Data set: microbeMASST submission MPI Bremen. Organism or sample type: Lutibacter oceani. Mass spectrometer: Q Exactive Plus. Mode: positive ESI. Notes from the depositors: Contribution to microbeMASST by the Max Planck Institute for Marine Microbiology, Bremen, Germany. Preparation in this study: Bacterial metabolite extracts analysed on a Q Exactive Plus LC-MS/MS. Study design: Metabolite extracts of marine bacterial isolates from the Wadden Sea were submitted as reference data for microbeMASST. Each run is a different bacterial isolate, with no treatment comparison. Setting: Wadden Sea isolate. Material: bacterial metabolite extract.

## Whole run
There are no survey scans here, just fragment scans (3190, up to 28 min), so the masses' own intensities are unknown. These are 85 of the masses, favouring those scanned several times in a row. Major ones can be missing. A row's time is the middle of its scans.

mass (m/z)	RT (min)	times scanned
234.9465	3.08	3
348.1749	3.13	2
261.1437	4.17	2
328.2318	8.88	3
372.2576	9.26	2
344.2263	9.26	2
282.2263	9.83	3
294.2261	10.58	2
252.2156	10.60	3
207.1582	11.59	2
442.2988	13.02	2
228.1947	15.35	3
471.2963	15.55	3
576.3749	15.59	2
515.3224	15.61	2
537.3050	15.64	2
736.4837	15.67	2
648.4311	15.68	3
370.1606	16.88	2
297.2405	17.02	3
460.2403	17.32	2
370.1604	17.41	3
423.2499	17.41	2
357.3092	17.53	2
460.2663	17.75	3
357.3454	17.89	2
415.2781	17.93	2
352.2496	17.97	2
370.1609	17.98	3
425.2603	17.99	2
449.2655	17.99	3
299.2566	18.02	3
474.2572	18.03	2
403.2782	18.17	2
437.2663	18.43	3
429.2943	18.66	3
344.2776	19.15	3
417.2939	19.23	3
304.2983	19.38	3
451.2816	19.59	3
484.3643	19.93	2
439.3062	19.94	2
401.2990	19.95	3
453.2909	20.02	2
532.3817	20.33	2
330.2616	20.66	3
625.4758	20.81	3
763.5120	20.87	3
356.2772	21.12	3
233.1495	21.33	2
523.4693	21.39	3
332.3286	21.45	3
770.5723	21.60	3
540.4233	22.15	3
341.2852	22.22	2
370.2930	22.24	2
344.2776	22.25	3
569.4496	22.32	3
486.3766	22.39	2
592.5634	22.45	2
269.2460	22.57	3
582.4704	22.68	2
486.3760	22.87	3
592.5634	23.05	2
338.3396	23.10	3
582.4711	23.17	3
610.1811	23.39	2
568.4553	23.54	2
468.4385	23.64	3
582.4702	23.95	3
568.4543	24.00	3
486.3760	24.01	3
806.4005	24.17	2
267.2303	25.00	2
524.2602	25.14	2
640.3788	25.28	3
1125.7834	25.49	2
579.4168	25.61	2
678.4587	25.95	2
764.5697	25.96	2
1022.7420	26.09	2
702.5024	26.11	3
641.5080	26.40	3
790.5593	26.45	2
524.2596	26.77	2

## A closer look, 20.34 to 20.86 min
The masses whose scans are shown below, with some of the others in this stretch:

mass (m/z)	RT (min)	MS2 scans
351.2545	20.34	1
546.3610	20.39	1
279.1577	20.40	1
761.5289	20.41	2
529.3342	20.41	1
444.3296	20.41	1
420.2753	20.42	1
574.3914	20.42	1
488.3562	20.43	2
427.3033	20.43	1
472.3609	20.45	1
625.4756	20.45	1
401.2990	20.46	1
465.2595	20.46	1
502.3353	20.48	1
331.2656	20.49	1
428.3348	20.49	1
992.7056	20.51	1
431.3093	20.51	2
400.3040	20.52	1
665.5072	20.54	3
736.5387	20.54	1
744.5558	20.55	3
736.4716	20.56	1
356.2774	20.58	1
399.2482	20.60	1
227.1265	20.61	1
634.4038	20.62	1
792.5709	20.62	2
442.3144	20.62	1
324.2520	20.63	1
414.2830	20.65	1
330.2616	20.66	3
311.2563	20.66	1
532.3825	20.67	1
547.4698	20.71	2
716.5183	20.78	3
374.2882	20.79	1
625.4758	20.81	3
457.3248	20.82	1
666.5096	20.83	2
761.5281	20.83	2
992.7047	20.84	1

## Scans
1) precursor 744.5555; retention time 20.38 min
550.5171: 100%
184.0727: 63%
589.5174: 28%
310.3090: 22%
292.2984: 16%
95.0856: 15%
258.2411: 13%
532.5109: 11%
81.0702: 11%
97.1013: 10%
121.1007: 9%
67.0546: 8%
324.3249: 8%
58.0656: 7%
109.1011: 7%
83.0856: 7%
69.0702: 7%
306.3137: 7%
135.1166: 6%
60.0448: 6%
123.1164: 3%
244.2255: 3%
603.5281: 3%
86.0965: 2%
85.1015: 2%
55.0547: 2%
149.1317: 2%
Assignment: Small ions: 135.1166 C10H15+, 121.1007 C9H13+, 109.1011 C8H13+, 97.1013 C7H13+, 95.0856 C7H11+, 83.0856 C6H11+, 81.0702 C6H9+, 69.0702 C5H9+, 67.0546 C5H7+, 60.0448 C2H6NO+, 58.0656 C3H8N+. No formula scored well. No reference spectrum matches.

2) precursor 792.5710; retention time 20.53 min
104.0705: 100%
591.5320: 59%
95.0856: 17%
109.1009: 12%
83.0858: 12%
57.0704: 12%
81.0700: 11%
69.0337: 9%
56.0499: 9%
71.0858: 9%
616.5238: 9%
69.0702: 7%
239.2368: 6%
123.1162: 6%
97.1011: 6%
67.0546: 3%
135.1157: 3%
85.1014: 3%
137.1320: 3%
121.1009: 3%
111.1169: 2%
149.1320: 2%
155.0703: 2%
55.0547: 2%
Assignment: Tentative composition C42H83NO10P+.
Fragment ions: m/z 56.0499 C3H6N+; m/z 57.0704 C4H9+; m/z 69.0337 C4H5O+; m/z 69.0702 C5H9+; m/z 71.0858 C5H11+; m/z 81.0700 C6H9+; m/z 83.0858 C6H11+; m/z 95.0856 C7H11+; m/z 97.1011 C7H13+; m/z 104.0705 C4H10NO2+; m/z 109.1009 C8H13+; m/z 123.1162 C9H15+; m/z 239.2368 C16H31O+; m/z 591.5320 C38H71O4+

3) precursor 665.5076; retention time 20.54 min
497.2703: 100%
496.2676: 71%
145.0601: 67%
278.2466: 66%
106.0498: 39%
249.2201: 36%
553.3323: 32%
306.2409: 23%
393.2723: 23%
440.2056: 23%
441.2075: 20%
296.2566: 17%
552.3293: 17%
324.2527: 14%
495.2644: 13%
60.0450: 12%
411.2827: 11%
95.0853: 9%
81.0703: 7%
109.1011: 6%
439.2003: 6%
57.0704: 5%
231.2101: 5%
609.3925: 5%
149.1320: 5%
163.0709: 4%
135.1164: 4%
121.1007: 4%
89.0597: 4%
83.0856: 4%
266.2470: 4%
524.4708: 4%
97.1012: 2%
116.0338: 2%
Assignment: C38H69N2O7+; most likely C38H68N2O7 as [M+H]+. No structure assigned. Class: Carboxylic acids and derivatives.
Fragment ions: m/z 57.0704 C4H9+; m/z 60.0450 C2H6NO+; m/z 81.0703 C6H9+; m/z 83.0856 C6H11+; m/z 95.0853 C7H11+; m/z 106.0498 C3H8NO3+; m/z 109.1011 C8H13+; m/z 121.1007 C9H13+; m/z 135.1164 C10H15+; m/z 145.0601 C5H9N2O3+; m/z 149.1320 C11H17+; m/z 163.0709 C5H11N2O4+; m/z 231.2101 C17H27+; m/z 249.2201 C17H29O+; m/z 278.2466 C18H32NO+; m/z 296.2566 C18H34NO2+; m/z 324.2527 C19H34NO3+
Possible structures for C38H68N2O7 [M+H]+ (probability): CCCCCCC=CCCCCCCCC(=O)OC(C=CCCCCCCC)CCCCCCC(=O)NCC(=O)NC(CO)C(=O)O, p=0.43; something else, p=0.57

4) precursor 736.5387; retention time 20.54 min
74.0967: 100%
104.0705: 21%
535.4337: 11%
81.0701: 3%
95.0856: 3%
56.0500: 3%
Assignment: Small ions: 104.0705 C4H10NO2+, 74.0967 C4H12N+. No formula scored well. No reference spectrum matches.

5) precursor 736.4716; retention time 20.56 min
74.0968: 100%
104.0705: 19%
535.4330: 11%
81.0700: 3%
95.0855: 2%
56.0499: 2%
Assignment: Small ions: 104.0705 C4H10NO2+, 74.0968 C4H12N+. Candidate ion formulas, none certain: C37H71NO11P+ 0.45. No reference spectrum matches.

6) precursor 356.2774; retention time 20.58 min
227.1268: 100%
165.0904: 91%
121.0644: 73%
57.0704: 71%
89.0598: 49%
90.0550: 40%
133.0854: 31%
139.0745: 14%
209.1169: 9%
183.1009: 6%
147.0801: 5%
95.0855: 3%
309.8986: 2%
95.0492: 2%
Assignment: The ion is C20H38NO4+. Class: Benzene and substituted derivatives.
Fragment ions: m/z 57.0704 C4H9+; m/z 121.0644 C8H9O+; m/z 139.0745 C8H11O2+; m/z 147.0801 C10H11O+; m/z 165.0904 C10H13O2+; m/z 183.1009 C10H15O3+ (C10H23NO lost); m/z 227.1268 C12H19O4+ (C8H19N lost)

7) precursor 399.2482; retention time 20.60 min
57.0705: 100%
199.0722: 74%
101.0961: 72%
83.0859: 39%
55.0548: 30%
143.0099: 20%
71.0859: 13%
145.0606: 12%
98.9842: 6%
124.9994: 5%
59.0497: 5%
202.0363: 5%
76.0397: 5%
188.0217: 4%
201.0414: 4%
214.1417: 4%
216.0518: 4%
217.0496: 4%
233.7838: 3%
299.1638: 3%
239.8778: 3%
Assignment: C18H39O7P, seen as [M+H]+. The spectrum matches Tri(butoxyethyl)phosphate, CCCCOCCOP(=O)(OCCOCCCC)OCCOCCCC (MSI level 2).
Fragment ions: m/z 55.0548 C4H7+; m/z 57.0705 C4H9+; m/z 59.0497 C3H7O+; m/z 83.0859 C6H11+; m/z 98.9842 H4O4P+; m/z 101.0961 C6H13O+; m/z 124.9994 C2H6O4P+; m/z 143.0099 C2H8O5P+; m/z 199.0722 C6H16O5P+

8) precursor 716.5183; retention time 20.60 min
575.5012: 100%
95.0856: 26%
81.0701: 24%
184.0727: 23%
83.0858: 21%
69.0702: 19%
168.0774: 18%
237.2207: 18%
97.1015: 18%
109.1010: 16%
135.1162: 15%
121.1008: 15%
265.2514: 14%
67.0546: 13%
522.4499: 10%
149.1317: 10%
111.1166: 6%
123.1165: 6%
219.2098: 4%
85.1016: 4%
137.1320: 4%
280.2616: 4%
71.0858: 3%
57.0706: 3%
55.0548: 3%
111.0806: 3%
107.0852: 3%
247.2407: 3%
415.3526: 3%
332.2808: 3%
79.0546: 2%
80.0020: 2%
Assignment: The ion is C39H75NO8P+. Class: Glycerophospholipids.
Fragment ions: m/z 67.0546 C5H7+; m/z 69.0702 C5H9+; m/z 81.0701 C6H9+; m/z 83.0858 C6H11+; m/z 95.0856 C7H11+; m/z 97.1015 C7H13+; m/z 109.1010 C8H13+; m/z 111.1166 C8H15+; m/z 121.1008 C9H13+; m/z 123.1165 C9H15+; m/z 135.1162 C10H15+; m/z 149.1317 C11H17+; m/z 168.0774 C5H15NO3P+; m/z 184.0727 C5H15NO4P+; m/z 219.2098 C16H27+; m/z 237.2207 C16H29O+; m/z 265.2514 C18H33O+; m/z 522.4499 C32H60NO4+ (C7H15O4P lost); m/z 575.5012 C37H67O4+ (C2H8NO4P lost)

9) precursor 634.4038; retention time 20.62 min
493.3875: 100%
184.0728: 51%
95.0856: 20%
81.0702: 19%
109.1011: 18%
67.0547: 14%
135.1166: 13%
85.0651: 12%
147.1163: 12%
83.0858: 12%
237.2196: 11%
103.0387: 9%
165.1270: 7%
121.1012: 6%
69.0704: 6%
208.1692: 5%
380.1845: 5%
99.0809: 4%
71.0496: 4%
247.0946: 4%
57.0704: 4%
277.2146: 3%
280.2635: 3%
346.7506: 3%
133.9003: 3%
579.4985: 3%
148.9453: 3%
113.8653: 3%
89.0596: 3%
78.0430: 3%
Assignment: The ion is C32H61NO9P+. Class: Glycerophospholipids.
Fragment ions: m/z 67.0547 C5H7+; m/z 69.0704 C5H9+; m/z 81.0702 C6H9+; m/z 83.0858 C6H11+; m/z 85.0651 C5H9O+; m/z 95.0856 C7H11+; m/z 103.0387 C4H7O3+; m/z 109.1011 C8H13+; m/z 121.1012 C9H13+; m/z 135.1166 C10H15+; m/z 147.1163 C11H15+; m/z 165.1270 C11H17O+; m/z 184.0728 C5H15NO4P+; m/z 208.1692 C13H22NO+; m/z 493.3875 C30H53O5+ (C2H8NO4P lost)

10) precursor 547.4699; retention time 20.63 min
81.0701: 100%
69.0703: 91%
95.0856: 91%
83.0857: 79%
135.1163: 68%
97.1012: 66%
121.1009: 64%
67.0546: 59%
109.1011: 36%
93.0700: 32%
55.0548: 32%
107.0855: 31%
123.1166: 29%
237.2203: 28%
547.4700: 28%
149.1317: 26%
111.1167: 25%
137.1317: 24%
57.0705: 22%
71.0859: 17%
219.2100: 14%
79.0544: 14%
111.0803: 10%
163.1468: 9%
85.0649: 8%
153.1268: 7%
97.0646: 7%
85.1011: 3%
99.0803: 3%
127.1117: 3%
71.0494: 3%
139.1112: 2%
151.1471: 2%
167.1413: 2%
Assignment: The ion is C35H63O4+.
Fragment ions: m/z 55.0548 C4H7+; m/z 57.0705 C4H9+; m/z 67.0546 C5H7+; m/z 69.0703 C5H9+; m/z 71.0859 C5H11+; m/z 79.0544 C6H7+; m/z 81.0701 C6H9+; m/z 83.0857 C6H11+; m/z 85.0649 C5H9O+; m/z 93.0700 C7H9+; m/z 95.0856 C7H11+; m/z 97.0646 C6H9O+; m/z 97.1012 C7H13+; m/z 107.0855 C8H11+; m/z 109.1011 C8H13+; m/z 111.0803 C7H11O+; m/z 111.1167 C8H15+; m/z 121.1009 C9H13+; m/z 123.1166 C9H15+; m/z 135.1163 C10H15+; m/z 137.1317 C10H17+; m/z 149.1317 C11H17+; m/z 153.1268 C10H17O+; m/z 219.2100 C16H27+; m/z 237.2203 C16H29O+; m/z 547.4700 C35H63O4+ (precursor)

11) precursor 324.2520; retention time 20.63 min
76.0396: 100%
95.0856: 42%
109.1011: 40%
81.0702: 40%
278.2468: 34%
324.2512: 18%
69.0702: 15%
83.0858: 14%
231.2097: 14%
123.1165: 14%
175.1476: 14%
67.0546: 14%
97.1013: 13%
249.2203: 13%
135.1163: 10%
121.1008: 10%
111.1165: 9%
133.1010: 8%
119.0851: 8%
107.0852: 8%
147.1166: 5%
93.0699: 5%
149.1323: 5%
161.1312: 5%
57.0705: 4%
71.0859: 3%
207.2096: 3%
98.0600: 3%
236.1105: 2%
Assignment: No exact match. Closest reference: FA 17:2 amide of alanine ([M+H]+ 338.2690), shifted by -14.0157 (-CH2). So [M+H]+ of C19H33NO3. Probably one CH2 fewer (demethylated form or lower homolog); the site is not known. Treat the relationship as a lead only.
Fragment ions: m/z 57.0705 C4H9+; m/z 67.0546 C5H7+; m/z 69.0702 C5H9+; m/z 76.0396 C2H6NO2+; m/z 81.0702 C6H9+; m/z 83.0858 C6H11+; m/z 93.0699 C7H9+; m/z 95.0856 C7H11+; m/z 97.1013 C7H13+; m/z 107.0852 C8H11+; m/z 109.1011 C8H13+; m/z 111.1165 C8H15+; m/z 119.0851 C9H11+; m/z 121.1008 C9H13+; m/z 123.1165 C9H15+; m/z 133.1010 C10H13+ (C9H21NO3 lost); m/z 135.1163 C10H15+ (C9H19NO3 lost); m/z 147.1166 C11H15+ (C8H19NO3 lost); m/z 149.1323 C11H17+ (C8H17NO3 lost); m/z 161.1312 C12H17+ (C7H17NO3 lost); m/z 175.1476 C13H19+ (C6H15NO3 lost); m/z 231.2097 C17H27+ (C2H7NO3 lost); m/z 249.2203 C17H29O+ (C2H5NO2 lost); m/z 278.2468 C18H32NO+ (CH2O2 lost); m/z 324.2512 C19H34NO3+ (precursor)

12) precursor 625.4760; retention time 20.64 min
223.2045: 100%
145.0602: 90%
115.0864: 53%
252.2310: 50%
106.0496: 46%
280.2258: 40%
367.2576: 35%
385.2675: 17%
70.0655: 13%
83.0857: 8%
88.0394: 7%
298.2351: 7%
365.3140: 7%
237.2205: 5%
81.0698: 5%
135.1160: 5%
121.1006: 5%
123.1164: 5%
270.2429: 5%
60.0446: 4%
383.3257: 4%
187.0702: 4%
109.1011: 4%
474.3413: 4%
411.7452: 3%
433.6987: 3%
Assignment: C35H65N2O7+; most likely C35H64N2O7 as [M+H]+. No structure assigned.
Fragment ions: m/z 60.0446 C2H6NO+; m/z 70.0655 C4H8N+; m/z 81.0698 C6H9+; m/z 83.0857 C6H11+; m/z 88.0394 C3H6NO2+; m/z 106.0496 C3H8NO3+; m/z 115.0864 C5H11N2O+; m/z 121.1006 C9H13+; m/z 123.1164 C9H15+; m/z 135.1160 C10H15+; m/z 145.0602 C5H9N2O3+; m/z 223.2045 C15H27O+; m/z 237.2205 C16H29O+; m/z 252.2310 C16H30NO+; m/z 270.2429 C16H32NO2+; m/z 280.2258 C17H30NO2+; m/z 365.3140 C22H41N2O2+; m/z 367.2576 C20H35N2O4+; m/z 383.3257 C22H43N2O3+; m/z 385.2675 C20H37N2O5+
Possible structures for C35H64N2O7 [M+H]+ (probability): CCCCCC=CCCCCCCCC(=O)OC(CCCCCCC)CCCCCCC(=O)NCC(=O)NC(CO)C(=O)O, p=0.18; CC(C)CCCCCCCC=CCCC(=O)OC(CCCCCCCCCC(C)C)CC(=O)NCC(=O)NC(CO)C(=O)O (in silico), p=0.09; something else, p=0.73

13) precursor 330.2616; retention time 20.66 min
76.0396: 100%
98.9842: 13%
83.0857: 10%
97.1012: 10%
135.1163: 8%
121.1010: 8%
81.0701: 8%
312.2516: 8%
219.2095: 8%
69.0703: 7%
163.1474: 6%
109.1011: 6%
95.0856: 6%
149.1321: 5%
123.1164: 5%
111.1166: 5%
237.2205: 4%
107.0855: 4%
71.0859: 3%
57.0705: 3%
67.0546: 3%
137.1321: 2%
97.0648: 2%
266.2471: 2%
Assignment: Putatively 3-hydroxyhexadecanoyl glycine (C18H35NO4, [M+H]+): N(CC(=O)O)C(=O)CC(O)CCCCCCCCCCCCC The spectrum does not place double bonds or branches.
Fragment ions: m/z 57.0705 C4H9+; m/z 67.0546 C5H7+; m/z 69.0703 C5H9+; m/z 71.0859 C5H11+; m/z 76.0396 C2H6NO2+; m/z 81.0701 C6H9+; m/z 83.0857 C6H11+; m/z 95.0856 C7H11+; m/z 97.0648 C6H9O+; m/z 97.1012 C7H13+; m/z 107.0855 C8H11+; m/z 109.1011 C8H13+; m/z 111.1166 C8H15+; m/z 121.1010 C9H13+; m/z 123.1164 C9H15+; m/z 135.1163 C10H15+; m/z 137.1321 C10H17+ (C8H19NO4 lost); m/z 149.1321 C11H17+; m/z 163.1474 C12H19+; m/z 219.2095 C16H27+; m/z 237.2205 C16H29O+ (C2H7NO3 lost); m/z 266.2471 C17H32NO+ (CH2O2 + H2O lost); m/z 312.2516 C18H34NO3+ (H2O lost)

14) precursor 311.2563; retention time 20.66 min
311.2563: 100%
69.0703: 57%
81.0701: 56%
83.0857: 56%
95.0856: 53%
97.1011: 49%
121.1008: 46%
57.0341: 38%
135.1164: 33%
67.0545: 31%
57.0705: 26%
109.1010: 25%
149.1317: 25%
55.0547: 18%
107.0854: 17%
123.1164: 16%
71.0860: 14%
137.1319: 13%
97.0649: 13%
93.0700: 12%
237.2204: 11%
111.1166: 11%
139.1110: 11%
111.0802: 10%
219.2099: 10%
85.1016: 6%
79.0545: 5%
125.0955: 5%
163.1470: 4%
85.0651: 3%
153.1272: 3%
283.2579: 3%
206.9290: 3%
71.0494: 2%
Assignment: The ion is C19H35O3+. Possibly formed in the source.
Fragment ions: m/z 55.0547 C4H7+; m/z 57.0341 C3H5O+; m/z 57.0705 C4H9+; m/z 67.0545 C5H7+; m/z 69.0703 C5H9+; m/z 71.0494 C4H7O+; m/z 71.0860 C5H11+; m/z 79.0545 C6H7+; m/z 81.0701 C6H9+; m/z 83.0857 C6H11+; m/z 85.0651 C5H9O+; m/z 85.1016 C6H13+; m/z 93.0700 C7H9+; m/z 95.0856 C7H11+; m/z 97.0649 C6H9O+; m/z 97.1011 C7H13+; m/z 107.0854 C8H11+; m/z 109.1010 C8H13+; m/z 111.0802 C7H11O+; m/z 111.1166 C8H15+; m/z 121.1008 C9H13+ (C10H22O3 lost); m/z 123.1164 C9H15+ (C10H20O3 lost); m/z 125.0955 C8H13O+ (C11H22O2 lost); m/z 135.1164 C10H15+ (C9H20O3 lost); m/z 137.1319 C10H17+ (C9H18O3 lost); m/z 139.1110 C9H15O+ (C10H20O2 lost); m/z 149.1317 C11H17+ (C8H18O3 lost); m/z 153.1272 C10H17O+ (C9H18O2 lost); m/z 163.1470 C12H19+ (C7H16O3 lost); m/z 219.2099 C16H27+ (C3H8O3 lost); m/z 237.2204 C16H29O+ (C3H6O2 lost); m/z 311.2563 C19H35O3+ (precursor)

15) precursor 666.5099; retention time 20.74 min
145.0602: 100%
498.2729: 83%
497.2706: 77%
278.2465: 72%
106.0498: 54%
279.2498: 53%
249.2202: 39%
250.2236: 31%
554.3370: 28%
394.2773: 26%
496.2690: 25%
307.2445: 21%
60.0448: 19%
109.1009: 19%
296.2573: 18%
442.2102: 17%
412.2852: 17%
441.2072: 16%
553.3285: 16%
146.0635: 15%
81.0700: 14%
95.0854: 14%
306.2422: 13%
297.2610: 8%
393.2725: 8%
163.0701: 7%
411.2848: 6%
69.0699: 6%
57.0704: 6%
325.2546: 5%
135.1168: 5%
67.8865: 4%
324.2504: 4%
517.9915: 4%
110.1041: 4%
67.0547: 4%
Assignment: The ion is C38H69N2O7+. What was isolated is the M+1 isotope of that ion.

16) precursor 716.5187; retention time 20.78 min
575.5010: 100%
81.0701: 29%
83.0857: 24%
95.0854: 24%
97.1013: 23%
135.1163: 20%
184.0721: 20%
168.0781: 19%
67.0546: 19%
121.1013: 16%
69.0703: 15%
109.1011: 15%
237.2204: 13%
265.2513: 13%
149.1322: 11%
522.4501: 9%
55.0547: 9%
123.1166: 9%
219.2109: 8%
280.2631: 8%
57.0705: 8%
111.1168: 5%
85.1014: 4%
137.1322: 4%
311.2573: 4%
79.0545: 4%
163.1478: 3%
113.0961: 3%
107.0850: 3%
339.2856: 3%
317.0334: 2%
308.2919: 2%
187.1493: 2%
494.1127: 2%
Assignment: The ion is C39H75NO8P+.
Fragment ions: m/z 55.0547 C4H7+; m/z 57.0705 C4H9+; m/z 67.0546 C5H7+; m/z 69.0703 C5H9+; m/z 81.0701 C6H9+; m/z 83.0857 C6H11+; m/z 85.1014 C6H13+; m/z 95.0854 C7H11+; m/z 97.1013 C7H13+; m/z 109.1011 C8H13+; m/z 111.1168 C8H15+; m/z 121.1013 C9H13+; m/z 123.1166 C9H15+; m/z 135.1163 C10H15+; m/z 137.1322 C10H17+; m/z 149.1322 C11H17+; m/z 168.0781 C5H15NO3P+; m/z 184.0721 C5H15NO4P+; m/z 219.2109 C16H27+; m/z 237.2204 C16H29O+; m/z 265.2513 C18H33O+; m/z 280.2631 C18H34NO+; m/z 522.4501 C32H60NO4+ (C7H15O4P lost); m/z 575.5010 C37H67O4+ (C2H8NO4P lost)

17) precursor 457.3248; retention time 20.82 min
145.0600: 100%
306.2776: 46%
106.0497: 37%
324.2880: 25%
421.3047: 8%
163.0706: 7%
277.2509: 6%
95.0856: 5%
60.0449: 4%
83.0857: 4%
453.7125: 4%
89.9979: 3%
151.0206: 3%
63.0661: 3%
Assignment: Tentative composition C24H45N2O6+.
Fragment ions: m/z 60.0449 C2H6NO+; m/z 95.0856 C7H11+; m/z 106.0497 C3H8NO3+; m/z 145.0600 C5H9N2O3+; m/z 163.0706 C5H11N2O4+; m/z 277.2509 C19H33O+ (C5H12N2O5 lost); m/z 306.2776 C20H36NO+ (C4H9NO5 lost); m/z 324.2880 C20H38NO2+ (C4H7NO4 lost); m/z 421.3047 C24H41N2O4+ (2 H2O lost)

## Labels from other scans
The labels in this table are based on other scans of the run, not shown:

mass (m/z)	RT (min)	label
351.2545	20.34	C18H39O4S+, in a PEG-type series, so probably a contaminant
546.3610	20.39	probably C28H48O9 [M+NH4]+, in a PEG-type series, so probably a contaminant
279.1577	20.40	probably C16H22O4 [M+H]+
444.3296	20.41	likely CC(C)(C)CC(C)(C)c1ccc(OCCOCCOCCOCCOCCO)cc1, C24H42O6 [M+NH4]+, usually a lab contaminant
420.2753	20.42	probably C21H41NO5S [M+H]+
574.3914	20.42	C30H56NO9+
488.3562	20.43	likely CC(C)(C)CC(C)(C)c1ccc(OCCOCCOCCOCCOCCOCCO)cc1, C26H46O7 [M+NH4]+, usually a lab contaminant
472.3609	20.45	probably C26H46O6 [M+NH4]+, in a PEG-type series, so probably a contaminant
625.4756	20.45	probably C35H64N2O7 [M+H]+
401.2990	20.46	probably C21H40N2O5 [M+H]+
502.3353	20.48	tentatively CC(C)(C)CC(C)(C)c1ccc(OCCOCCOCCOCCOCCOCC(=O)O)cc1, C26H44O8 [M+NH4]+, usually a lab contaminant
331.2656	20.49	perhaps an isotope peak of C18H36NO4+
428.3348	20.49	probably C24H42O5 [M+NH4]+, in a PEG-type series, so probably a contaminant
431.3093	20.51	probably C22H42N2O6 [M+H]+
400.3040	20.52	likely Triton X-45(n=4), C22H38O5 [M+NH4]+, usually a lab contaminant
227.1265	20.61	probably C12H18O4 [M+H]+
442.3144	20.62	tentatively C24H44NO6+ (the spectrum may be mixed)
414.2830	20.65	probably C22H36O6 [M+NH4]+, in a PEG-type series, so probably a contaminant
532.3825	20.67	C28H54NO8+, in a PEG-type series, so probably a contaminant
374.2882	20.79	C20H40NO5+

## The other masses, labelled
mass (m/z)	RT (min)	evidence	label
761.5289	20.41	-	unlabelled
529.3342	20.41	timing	probably [M+H]+ of the molecule that gives 546.3610 (C28H48O9), in a PEG-type series, so probably a contaminant
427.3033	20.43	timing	probably [M+H]+ of the molecule that gives 444.3296 (likely CC(C)(C)CC(C)(C)c1ccc(OCCOCCOCCOCCOCCO)cc1), usually a lab contaminant
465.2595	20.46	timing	probably [M+K]+ of the molecule that gives 444.3296 (likely CC(C)(C)CC(C)(C)c1ccc(OCCOCCOCCOCCOCCO)cc1), usually a lab contaminant
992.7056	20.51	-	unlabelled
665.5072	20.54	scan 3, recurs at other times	probably C38H68N2O7 [M+H]+ (perhaps background, or a peak's tail)
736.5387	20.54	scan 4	unlabelled
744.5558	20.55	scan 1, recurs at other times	unlabelled (perhaps background, or a peak's tail)
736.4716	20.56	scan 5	unlabelled
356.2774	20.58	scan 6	C20H38NO4+, in a PEG-type series, so probably a contaminant
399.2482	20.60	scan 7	putatively Tri(butoxyethyl)phosphate, C18H39O7P [M+H]+, usually a lab contaminant
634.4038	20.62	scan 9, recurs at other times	C32H61NO9P+ (perhaps background, or a peak's tail)
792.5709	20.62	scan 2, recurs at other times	tentatively C42H83NO10P+ (perhaps background, or a peak's tail)
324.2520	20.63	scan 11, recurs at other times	probably C19H33NO3 [M+H]+ (perhaps background, or a peak's tail)
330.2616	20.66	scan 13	putatively 3-hydroxyhexadecanoyl glycine or an isomer, C18H35NO4 [M+H]+
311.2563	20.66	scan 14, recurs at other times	C19H35O3+ (perhaps background, or a peak's tail)
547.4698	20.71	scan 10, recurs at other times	C35H63O4+ (perhaps background, or a peak's tail)
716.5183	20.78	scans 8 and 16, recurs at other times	C39H75NO8P+ (perhaps background, or a peak's tail)
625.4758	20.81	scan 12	probably C35H64N2O7 [M+H]+
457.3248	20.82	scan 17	tentatively C24H45N2O6+
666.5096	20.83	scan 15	perhaps an isotope peak of C38H69N2O7+
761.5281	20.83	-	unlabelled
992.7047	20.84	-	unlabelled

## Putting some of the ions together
- At 20.39 min, 2 masses probably come from one molecule, C28H48O9, in a PEG-type series, so probably a contaminant: 546.3610 [M+NH4]+ and 529.3342 [M+H]+.
- At 20.41 min, 3 masses probably come from one molecule, likely CC(C)(C)CC(C)(C)c1ccc(OCCOCCOCCOCCOCCO)cc1 (C24H42O6), usually a lab contaminant: 444.3296 [M+NH4]+, 427.3033 [M+H]+ and 465.2595 [M+K]+.